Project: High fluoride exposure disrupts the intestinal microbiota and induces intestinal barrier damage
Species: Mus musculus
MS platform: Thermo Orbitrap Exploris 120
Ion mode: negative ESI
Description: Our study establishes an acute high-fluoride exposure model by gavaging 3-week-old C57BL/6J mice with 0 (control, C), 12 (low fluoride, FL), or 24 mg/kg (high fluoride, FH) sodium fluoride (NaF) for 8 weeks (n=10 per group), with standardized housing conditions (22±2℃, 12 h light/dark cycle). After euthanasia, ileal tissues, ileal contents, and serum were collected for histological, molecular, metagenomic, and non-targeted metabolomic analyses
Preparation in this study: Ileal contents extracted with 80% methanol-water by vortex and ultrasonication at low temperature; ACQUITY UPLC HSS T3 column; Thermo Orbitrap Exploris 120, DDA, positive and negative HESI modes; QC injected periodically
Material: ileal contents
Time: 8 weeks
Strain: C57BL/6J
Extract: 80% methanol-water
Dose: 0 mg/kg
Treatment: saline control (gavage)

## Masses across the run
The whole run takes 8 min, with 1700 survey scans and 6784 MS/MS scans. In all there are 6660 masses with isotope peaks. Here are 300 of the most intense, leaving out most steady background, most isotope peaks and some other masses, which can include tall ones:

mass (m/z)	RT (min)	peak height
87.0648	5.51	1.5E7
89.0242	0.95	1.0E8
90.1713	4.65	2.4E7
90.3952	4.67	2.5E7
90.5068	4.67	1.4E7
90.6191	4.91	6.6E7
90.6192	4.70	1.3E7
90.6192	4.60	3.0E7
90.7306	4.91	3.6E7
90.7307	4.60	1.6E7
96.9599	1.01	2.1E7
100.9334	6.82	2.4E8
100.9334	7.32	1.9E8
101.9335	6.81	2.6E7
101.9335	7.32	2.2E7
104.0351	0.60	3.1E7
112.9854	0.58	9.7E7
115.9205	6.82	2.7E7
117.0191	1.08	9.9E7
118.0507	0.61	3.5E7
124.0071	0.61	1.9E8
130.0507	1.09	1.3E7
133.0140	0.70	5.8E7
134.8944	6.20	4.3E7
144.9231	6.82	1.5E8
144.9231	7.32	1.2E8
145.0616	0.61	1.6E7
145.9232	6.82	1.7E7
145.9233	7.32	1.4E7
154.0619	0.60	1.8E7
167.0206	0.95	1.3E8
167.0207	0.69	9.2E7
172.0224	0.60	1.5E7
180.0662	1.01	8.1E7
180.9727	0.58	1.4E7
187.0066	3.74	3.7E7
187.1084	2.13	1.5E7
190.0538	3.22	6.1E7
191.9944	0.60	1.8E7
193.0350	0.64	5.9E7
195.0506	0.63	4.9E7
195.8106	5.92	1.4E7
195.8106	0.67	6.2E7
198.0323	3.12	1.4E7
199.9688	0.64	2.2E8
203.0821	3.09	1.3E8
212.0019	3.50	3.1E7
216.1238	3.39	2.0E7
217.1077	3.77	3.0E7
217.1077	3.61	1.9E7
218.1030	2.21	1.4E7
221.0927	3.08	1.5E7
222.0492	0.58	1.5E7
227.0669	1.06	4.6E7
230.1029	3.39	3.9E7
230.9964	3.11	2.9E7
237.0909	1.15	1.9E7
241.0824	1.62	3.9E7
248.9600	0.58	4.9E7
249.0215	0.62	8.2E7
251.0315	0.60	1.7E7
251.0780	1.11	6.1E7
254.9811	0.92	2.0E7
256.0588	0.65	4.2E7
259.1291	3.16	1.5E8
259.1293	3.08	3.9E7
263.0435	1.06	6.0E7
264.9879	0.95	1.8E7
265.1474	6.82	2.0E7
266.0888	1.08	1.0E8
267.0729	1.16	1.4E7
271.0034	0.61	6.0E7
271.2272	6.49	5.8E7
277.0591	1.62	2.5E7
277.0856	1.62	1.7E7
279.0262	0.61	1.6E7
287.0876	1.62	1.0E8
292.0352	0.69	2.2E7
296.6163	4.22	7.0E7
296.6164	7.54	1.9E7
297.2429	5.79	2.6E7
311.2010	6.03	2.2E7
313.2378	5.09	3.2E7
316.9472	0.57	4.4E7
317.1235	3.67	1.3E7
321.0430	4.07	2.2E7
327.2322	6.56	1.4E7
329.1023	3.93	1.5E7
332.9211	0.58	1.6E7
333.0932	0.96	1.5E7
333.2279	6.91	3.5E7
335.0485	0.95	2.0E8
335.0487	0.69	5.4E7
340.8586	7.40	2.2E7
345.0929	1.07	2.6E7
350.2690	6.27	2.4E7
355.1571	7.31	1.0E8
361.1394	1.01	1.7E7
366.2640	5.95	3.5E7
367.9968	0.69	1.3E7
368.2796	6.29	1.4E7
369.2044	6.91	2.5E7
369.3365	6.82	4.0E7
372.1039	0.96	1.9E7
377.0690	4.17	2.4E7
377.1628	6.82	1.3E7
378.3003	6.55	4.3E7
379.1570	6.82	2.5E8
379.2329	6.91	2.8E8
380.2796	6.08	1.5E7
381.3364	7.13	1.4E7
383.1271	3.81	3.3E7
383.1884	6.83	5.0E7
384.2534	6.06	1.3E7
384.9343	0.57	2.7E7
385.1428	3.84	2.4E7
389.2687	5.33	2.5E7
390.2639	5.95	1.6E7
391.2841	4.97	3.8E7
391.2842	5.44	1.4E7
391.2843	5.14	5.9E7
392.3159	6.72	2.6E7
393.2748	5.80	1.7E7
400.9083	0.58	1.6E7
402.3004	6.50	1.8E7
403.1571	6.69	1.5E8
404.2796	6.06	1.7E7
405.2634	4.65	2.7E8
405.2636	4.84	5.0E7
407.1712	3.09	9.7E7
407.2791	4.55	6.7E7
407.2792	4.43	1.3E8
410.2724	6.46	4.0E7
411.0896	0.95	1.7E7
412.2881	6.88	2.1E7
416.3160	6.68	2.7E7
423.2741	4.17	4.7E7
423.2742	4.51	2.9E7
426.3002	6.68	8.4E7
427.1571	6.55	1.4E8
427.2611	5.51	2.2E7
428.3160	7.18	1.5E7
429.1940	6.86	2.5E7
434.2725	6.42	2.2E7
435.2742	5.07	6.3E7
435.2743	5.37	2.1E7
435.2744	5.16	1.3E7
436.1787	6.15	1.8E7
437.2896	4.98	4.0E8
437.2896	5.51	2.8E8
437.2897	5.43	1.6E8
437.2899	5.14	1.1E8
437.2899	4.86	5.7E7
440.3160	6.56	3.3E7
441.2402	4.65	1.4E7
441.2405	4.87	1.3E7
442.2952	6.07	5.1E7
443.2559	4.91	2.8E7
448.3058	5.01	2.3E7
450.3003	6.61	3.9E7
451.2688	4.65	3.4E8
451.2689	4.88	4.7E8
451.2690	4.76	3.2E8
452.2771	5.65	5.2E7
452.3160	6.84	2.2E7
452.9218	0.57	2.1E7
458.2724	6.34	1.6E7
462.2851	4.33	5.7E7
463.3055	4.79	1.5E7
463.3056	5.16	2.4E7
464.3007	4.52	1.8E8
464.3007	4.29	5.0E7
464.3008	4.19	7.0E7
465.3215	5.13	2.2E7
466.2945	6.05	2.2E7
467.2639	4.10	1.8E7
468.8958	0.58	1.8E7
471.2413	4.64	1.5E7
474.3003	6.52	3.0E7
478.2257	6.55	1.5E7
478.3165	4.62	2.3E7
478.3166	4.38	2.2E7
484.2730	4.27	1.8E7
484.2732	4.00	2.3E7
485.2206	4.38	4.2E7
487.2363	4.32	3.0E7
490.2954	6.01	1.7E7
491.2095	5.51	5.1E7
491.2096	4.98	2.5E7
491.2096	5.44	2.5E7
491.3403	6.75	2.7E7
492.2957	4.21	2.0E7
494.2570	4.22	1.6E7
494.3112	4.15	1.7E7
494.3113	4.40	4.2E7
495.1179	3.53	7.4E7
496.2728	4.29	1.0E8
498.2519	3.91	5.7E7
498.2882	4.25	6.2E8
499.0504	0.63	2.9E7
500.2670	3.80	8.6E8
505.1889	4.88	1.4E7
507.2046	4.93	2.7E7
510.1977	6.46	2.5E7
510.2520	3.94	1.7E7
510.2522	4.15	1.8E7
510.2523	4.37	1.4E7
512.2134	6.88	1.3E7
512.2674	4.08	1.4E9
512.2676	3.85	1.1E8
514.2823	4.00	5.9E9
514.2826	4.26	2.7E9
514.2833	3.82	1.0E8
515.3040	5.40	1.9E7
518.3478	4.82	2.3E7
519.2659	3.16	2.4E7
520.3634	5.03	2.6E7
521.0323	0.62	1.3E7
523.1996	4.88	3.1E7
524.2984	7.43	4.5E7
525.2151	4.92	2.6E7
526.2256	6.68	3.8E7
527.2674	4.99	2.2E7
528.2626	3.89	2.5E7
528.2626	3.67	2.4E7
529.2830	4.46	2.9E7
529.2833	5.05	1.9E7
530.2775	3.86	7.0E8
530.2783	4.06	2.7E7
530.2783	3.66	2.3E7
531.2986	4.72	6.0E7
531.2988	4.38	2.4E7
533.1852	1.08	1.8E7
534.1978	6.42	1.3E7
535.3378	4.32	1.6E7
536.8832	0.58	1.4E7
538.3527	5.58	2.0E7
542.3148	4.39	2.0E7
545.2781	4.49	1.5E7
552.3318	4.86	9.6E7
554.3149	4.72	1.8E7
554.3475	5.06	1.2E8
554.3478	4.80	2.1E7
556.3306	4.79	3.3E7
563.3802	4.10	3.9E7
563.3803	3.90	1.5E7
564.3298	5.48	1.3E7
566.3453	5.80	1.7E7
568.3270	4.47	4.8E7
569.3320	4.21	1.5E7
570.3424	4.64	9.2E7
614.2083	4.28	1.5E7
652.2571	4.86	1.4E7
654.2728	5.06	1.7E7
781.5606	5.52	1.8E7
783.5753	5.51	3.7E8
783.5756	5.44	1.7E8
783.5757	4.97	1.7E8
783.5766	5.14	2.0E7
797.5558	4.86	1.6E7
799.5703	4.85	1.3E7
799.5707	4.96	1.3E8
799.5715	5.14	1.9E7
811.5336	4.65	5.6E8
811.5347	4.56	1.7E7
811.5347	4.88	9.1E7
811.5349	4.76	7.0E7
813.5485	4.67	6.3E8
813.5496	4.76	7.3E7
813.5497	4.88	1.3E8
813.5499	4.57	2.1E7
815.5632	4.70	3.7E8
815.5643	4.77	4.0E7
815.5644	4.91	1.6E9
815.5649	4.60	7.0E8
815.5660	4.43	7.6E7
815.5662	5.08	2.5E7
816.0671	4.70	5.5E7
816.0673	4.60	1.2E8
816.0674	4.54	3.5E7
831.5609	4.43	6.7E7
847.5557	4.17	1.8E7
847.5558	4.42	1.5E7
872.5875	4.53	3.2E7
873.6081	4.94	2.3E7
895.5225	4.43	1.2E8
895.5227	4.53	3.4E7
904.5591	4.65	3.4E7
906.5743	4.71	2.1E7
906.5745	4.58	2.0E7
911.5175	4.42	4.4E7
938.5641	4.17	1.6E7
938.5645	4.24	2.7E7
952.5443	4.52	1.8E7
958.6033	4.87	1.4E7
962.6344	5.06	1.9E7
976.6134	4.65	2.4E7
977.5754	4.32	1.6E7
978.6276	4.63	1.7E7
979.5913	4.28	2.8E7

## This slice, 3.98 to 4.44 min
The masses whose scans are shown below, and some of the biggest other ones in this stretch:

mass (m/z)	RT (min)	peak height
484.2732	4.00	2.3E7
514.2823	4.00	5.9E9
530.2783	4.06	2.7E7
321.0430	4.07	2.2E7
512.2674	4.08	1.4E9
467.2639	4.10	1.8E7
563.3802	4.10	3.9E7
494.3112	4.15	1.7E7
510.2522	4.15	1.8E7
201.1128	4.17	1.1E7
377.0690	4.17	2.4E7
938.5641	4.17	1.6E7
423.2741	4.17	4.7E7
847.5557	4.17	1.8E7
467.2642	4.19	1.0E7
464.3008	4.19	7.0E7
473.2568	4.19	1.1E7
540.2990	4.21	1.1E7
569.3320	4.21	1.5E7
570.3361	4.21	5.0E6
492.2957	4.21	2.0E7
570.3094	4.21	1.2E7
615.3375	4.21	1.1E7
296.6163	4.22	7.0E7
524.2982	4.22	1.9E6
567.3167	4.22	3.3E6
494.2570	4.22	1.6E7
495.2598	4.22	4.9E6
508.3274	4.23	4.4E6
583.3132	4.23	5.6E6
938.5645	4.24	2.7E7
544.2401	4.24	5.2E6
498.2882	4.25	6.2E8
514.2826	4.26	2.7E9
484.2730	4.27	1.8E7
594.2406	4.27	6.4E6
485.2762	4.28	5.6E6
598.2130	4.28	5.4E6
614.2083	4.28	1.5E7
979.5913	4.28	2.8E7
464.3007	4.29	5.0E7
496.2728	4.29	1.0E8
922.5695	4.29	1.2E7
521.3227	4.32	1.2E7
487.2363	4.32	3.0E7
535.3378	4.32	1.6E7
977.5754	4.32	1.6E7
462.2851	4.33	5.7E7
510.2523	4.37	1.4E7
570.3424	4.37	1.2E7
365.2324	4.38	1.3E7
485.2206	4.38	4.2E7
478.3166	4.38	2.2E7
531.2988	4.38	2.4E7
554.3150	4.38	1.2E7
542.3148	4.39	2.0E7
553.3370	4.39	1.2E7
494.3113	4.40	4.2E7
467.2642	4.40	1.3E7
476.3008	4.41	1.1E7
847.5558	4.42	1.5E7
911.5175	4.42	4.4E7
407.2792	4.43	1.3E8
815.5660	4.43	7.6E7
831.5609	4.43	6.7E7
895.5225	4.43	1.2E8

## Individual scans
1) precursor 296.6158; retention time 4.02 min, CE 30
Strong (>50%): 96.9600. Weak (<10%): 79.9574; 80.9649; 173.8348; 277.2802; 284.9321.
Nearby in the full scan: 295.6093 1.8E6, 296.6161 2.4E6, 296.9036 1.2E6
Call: Likely multiply charged ion. This ion alone may not settle the call. Confidence 0.90.

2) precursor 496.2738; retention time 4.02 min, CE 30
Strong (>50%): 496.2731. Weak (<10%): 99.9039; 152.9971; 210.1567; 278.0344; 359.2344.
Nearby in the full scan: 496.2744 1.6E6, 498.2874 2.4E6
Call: Ion formula probably C26H42NO6S-. This ion alone may not settle the call.

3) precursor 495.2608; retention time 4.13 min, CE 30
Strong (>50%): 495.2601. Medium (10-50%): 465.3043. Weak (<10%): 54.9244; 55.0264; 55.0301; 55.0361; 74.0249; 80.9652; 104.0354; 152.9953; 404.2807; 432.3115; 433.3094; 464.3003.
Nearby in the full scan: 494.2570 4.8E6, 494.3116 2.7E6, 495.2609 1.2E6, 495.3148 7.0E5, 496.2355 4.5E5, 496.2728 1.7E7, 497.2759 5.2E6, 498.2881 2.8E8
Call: No confident match or formula.

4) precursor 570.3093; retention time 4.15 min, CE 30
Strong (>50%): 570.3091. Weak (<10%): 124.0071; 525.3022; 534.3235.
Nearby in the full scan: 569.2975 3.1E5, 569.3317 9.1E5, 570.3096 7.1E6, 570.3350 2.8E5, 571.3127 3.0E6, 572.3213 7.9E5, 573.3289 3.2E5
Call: Ion formula probably C29H48NO8S-. Confidence 0.89.
Annotated peaks:
  570.3091: precursor
  124.0071: C2H6NO3S-

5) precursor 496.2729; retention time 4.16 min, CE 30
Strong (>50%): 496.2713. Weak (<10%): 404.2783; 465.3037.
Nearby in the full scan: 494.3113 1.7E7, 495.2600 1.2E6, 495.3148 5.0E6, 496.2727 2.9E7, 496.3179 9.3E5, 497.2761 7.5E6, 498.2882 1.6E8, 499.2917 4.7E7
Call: Ion formula probably C26H42NO6S-. This ion alone may not settle the call.

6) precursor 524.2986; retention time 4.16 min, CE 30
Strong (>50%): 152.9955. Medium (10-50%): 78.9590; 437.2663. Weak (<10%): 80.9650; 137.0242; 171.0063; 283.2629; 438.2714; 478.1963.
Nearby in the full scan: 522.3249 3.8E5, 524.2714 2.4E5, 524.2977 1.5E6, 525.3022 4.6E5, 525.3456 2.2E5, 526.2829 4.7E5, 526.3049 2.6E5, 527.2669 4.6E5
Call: [M-H]- of LPS 18:0, C24H48NO9P; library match, given at the level the spectrum supports. The spectrum gives chain length, not branching or attachment site.
Annotated peaks:
  437.2663: C21H42O7P-
  283.2629: C18H35O2-
  171.0063: C3H8O6P-
  152.9955: C3H6O5P-
  78.9590: O3P-

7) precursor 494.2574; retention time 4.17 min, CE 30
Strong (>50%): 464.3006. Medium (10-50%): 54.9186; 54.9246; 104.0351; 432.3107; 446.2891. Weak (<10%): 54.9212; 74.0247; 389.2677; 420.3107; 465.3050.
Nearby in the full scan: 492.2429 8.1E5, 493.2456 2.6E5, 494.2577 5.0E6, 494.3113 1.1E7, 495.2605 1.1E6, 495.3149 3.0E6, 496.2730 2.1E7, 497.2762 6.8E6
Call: Not annotated. The spectrum may be mixed.

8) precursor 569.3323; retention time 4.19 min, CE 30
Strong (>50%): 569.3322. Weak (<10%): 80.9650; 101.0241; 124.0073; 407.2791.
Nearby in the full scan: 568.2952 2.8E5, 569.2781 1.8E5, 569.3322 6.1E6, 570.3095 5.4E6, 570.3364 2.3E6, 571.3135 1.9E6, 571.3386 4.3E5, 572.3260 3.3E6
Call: Ion C30H49O10-, likely [M-H]- of C30H50O10; structure open. Confidence 0.80. Likely class: Steroids and steroid derivatives.
Annotated peaks:
  569.3322: precursor
  407.2791: C24H39O5-
  101.0241: C4H5O3-
Ranked candidates for C30H50O10 [M-H]-:
  CC(CCC(=O)O)C1CCC2C3C(O)CC4CC(OC5OC(CO)C(O)C(O)C5O)CCC4(C)C3CC(O)C12C (0.13)
  beta-galactosyl-cholate, CC(CCC(=O)OC1OC(CO)C(O)C(O)C1O)C1CCC2C3C(O)CC4CC(O)CCC4(C)C3CC(O)C12C (0.05)
  CC(CCC(=O)O)C1CCC2C3C(O)C(O)C4CC(OC5OC(CO)C(O)C(O)C5O)CCC4(C)C3CCC12C (0.04)
  something else (0.78)

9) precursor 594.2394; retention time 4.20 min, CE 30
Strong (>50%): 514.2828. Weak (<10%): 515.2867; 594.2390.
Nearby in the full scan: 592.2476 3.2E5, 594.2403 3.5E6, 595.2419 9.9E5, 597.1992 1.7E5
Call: Ion C26H44NO10S2-, likely [M-H]- of C26H45NO10S2; structure open. Confidence 0.89. Likely class: Steroids and steroid derivatives.
Annotated peaks:
  594.2390: precursor
  514.2828: C26H44NO7S-
Ranked candidates for C26H45NO10S2 [M-H]-:
  CC(CCC(=O)NCCS(=O)(=O)O)C1CCC2C3C(OS(=O)(=O)O)CC4CC(O)CCC4(C)C3CC(O)C12C (0.12)
  CC(CCC(=O)NCCS(=O)(=O)O)C1CCC2C3C(OS(=O)(=O)O)C(O)C4CC(O)CCC4(C)C3CCC12C (0.10)
  3-Sulfocholyltaurine, CC(CCC(=O)NCCS(=O)(=O)O)C1CCC2C3C(O)CC4CC(OS(=O)(=O)O)CCC4(C)C3CC(O)C12C (0.10)
  something else (0.68)

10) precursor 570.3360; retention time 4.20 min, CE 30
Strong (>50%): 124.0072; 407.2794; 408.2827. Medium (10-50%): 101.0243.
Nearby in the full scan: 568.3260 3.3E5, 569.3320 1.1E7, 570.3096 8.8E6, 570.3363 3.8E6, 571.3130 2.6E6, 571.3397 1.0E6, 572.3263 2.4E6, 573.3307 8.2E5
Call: Ion formula probably C30H49O10-. What was isolated is the M+1 isotope of that ion. The spectrum may be mixed.

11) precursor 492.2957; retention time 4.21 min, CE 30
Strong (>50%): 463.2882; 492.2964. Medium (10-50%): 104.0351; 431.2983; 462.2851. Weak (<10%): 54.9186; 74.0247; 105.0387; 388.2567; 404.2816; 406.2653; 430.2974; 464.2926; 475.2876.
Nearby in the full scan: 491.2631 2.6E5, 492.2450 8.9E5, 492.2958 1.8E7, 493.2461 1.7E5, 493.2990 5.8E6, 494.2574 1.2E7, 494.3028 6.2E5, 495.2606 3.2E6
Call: Ion formula probably C27H42NO7-.

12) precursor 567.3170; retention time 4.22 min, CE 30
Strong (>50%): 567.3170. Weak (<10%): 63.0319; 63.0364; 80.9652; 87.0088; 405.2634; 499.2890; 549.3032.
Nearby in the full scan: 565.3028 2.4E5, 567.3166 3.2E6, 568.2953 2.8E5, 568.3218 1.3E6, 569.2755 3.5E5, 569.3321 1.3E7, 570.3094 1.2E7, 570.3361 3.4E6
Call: Ion formula probably C30H47O10-. A better scan would help confirm this.

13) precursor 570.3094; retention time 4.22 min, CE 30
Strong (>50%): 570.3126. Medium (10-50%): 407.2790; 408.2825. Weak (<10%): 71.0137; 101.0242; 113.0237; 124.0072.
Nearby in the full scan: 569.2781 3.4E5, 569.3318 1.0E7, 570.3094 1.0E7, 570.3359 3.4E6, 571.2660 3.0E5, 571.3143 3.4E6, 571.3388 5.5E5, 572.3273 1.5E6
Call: Ion C29H48NO8S-, likely [M-H]- of C29H49NO8S; structure open. A better scan would help confirm this. Confidence 0.79.
Annotated peaks:
  570.3126: precursor
  407.2790: C24H39O5-
  124.0072: C2H6NO3S-
  101.0242: C4H5O3-

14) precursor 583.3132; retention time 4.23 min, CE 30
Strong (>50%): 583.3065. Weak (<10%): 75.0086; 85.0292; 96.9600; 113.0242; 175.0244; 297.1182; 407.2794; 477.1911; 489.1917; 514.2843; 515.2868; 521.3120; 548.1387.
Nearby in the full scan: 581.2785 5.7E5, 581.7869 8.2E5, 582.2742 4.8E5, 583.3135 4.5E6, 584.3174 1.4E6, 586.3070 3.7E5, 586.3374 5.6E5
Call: No annotation.

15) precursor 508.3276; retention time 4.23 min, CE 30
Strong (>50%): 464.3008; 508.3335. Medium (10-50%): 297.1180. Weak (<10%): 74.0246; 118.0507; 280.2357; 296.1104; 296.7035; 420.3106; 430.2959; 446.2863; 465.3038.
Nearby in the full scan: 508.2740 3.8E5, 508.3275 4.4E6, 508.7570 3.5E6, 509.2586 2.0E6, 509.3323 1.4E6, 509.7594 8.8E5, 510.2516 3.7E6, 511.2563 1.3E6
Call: Formula C28H47NO7, ion [M-H]-. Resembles Thr-bMCA (CC(O)C(NC(=O)CCC(C)C1CCC2C3C(O)C(O)C4CC(O)CCC4(C)C3CCC12C)C(=O)O) but not peak for peak; possibly an isomer.
Annotated peaks:
  464.3008: C26H42NO6-
  420.3106: C25H42NO4-
  118.0507: C4H8NO3-
  74.0246: C2H4NO2-

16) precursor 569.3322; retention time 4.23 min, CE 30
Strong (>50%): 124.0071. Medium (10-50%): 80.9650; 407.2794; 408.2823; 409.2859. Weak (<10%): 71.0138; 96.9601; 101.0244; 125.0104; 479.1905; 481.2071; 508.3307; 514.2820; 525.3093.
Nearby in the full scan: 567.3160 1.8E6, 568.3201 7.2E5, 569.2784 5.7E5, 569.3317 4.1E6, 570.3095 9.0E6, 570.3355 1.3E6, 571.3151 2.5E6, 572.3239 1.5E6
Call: Ion formula probably C30H49O10-. A better scan would help confirm this. Some main peaks are unassigned, so the spectrum may be mixed.

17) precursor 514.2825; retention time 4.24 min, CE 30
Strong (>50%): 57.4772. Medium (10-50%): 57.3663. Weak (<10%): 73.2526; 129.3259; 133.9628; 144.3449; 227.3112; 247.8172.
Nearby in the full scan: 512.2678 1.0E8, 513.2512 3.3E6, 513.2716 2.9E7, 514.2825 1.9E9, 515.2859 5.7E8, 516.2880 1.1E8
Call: Ion formula probably C26H44NO7S-. May be an in-source fragment. Some main peaks are unassigned, so the spectrum may be mixed.

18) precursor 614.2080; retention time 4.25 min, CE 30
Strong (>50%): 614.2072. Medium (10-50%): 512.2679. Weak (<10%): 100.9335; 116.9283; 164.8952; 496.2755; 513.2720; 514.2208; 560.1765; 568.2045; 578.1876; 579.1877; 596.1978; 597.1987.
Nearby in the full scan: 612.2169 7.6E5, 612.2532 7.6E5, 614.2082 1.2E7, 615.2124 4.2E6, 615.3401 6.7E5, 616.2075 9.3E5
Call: Losses from the precursor: H2O to 596.1978, 2 H2O to 578.1876.

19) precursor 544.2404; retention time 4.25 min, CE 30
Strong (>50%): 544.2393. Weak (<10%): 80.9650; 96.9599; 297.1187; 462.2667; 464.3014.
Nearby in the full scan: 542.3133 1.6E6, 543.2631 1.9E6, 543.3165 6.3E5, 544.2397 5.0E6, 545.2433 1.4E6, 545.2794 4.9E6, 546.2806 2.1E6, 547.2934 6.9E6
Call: Ion formula probably C26H42NO7S2-. This ion alone may not settle the call. Confidence 0.60.
Annotated peaks:
  544.2393: precursor
  464.3014: C26H42NO6-
  462.2667: C26H40NO4S-
  96.9599: HO4S-
  80.9650: HO3S-

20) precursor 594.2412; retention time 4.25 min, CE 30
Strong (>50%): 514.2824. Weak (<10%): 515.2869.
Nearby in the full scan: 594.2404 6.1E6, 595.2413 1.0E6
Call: Ion C26H44NO10S2-, likely [M-H]- of C26H45NO10S2; structure open. Confidence 0.89. Likely class: Steroids and steroid derivatives.
Annotated peaks:
  514.2824: C26H44NO7S-
Ranked candidates for C26H45NO10S2 [M-H]-:
  CC(CCC(=O)NCCS(=O)(=O)O)C1CCC2C3C(OS(=O)(=O)O)CC4CC(O)CCC4(C)C3CC(O)C12C (0.12)
  CC(CCC(=O)NCCS(=O)(=O)O)C1CCC2C3C(OS(=O)(=O)O)C(O)C4CC(O)CCC4(C)C3CCC12C (0.10)
  3-Sulfocholyltaurine, CC(CCC(=O)NCCS(=O)(=O)O)C1CCC2C3C(O)CC4CC(OS(=O)(=O)O)CCC4(C)C3CC(O)C12C (0.10)
  something else (0.68)

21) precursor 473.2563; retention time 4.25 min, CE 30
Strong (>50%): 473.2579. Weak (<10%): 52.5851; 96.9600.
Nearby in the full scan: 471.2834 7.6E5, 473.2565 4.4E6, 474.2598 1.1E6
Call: Ion formula probably C24H41O7S-. A better scan would help confirm this.

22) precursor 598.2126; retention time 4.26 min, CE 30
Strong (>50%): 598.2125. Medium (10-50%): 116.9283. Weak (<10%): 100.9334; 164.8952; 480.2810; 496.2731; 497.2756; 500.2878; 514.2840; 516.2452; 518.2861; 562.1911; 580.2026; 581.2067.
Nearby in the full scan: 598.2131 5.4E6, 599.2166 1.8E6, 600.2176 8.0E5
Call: Losses from the precursor: H2O to 580.2026, 2 H2O to 562.1911.

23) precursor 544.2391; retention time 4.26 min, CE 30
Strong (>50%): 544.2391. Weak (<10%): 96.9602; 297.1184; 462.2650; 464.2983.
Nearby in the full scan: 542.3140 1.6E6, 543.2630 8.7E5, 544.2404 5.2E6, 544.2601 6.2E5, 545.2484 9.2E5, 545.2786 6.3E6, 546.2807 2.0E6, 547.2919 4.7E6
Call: Ion formula probably C26H42NO7S2-. This ion alone may not settle the call.

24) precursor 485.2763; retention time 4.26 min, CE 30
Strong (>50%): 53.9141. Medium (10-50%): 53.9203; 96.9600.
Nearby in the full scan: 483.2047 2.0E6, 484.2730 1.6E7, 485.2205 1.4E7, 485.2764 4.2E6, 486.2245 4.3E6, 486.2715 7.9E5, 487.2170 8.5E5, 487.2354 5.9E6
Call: The ion is C25H41O9-. A better scan would help confirm this. The spectrum may be mixed.

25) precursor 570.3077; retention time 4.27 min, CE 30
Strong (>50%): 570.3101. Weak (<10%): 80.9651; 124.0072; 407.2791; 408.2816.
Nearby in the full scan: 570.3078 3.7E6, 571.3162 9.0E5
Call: Ion C29H48NO8S-, likely [M-H]- of C29H49NO8S; structure open. A better scan would help confirm this. Confidence 0.78.
Annotated peaks:
  570.3101: precursor
  407.2791: C24H39O5-
  124.0072: C2H6NO3S-
  80.9651: HO3S-

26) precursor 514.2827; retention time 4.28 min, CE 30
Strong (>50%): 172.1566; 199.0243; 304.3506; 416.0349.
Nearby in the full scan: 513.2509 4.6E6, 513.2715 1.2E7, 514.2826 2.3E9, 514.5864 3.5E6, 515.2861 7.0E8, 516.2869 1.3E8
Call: Ion formula probably C26H44NO7S-. May be an in-source fragment. Some main peaks are unassigned, so the spectrum may be mixed.

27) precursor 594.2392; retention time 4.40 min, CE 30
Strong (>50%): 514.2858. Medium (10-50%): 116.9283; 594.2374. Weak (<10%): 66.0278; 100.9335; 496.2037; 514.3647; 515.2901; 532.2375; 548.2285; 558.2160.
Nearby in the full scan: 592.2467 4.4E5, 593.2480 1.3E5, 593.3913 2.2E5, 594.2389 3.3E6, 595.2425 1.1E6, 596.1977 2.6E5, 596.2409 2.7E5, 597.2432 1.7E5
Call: Ion formula probably C26H44NO10S2-. A better scan would help confirm this.

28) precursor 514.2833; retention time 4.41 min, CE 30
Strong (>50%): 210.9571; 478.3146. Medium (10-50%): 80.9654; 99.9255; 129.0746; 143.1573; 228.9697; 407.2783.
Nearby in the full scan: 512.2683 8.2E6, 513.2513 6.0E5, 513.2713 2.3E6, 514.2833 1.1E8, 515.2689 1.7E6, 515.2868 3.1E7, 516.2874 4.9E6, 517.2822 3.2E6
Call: Ion formula probably C26H44NO7S-. A better scan would help confirm this. Some main peaks are unassigned, so the spectrum may be mixed.

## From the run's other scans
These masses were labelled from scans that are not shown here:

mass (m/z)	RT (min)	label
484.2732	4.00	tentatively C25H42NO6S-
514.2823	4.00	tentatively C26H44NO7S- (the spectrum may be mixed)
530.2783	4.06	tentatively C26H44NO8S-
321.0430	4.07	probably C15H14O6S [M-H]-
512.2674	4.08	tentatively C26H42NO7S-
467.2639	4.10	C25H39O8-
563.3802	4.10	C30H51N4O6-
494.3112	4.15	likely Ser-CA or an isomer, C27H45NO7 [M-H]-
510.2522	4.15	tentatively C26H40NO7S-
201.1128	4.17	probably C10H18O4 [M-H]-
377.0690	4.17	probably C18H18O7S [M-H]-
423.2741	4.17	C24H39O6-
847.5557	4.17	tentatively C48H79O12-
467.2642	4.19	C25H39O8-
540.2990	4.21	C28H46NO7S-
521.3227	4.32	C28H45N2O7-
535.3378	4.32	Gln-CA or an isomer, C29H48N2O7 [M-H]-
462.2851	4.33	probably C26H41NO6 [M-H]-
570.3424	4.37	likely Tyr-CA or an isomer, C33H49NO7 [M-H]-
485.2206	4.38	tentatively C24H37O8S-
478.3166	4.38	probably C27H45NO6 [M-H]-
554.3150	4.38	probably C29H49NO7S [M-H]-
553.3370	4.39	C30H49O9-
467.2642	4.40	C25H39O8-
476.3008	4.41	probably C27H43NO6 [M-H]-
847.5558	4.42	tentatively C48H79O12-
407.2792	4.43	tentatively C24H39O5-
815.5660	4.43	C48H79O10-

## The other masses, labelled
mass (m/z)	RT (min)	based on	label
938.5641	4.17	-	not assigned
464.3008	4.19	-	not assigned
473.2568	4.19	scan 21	tentatively C24H41O7S-
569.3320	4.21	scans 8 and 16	probably C30H50O10 [M-H]-
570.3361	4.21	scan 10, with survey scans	probably an isotope peak of 569.3320
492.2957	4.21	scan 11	tentatively C27H42NO7-
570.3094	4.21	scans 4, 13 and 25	probably C29H49NO8S [M-H]-
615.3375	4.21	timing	probably [M+HCOO]- of the molecule that gives 569.3320 (C30H50O10)
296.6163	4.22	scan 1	probably a multiply charged ion
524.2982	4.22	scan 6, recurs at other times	putatively LPS 18:0, C24H48NO9P [M-H]- (perhaps background, or a peak's tail)
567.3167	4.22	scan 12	tentatively C30H47O10-
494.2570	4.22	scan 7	not assigned
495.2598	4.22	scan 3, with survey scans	probably an isotope peak of 494.2570
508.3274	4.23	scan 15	tentatively Thr-bMCA or an isomer, C28H47NO7 [M-H]-
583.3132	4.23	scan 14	not assigned
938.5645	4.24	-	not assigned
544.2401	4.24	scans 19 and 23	tentatively C26H42NO7S2-
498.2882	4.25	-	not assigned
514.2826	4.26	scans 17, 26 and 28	tentatively C26H44NO7S- (the spectrum may be mixed)
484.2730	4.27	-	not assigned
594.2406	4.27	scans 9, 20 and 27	probably C26H45NO10S2 [M-H]-
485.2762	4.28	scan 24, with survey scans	probably an isotope peak of 484.2730, and not the ion that its scan alone suggests
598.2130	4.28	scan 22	not assigned
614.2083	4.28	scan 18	not assigned
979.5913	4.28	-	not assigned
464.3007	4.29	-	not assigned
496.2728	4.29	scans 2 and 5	tentatively C26H42NO6S-
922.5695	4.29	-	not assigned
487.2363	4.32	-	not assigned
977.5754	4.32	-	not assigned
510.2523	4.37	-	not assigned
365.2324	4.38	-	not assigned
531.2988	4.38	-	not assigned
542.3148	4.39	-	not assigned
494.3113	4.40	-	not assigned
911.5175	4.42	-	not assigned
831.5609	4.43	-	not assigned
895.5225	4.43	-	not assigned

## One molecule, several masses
- At 4.21 min, 2 masses probably come from one molecule, C30H50O10: 569.3320 [M-H]- and 615.3375 [M+HCOO]-.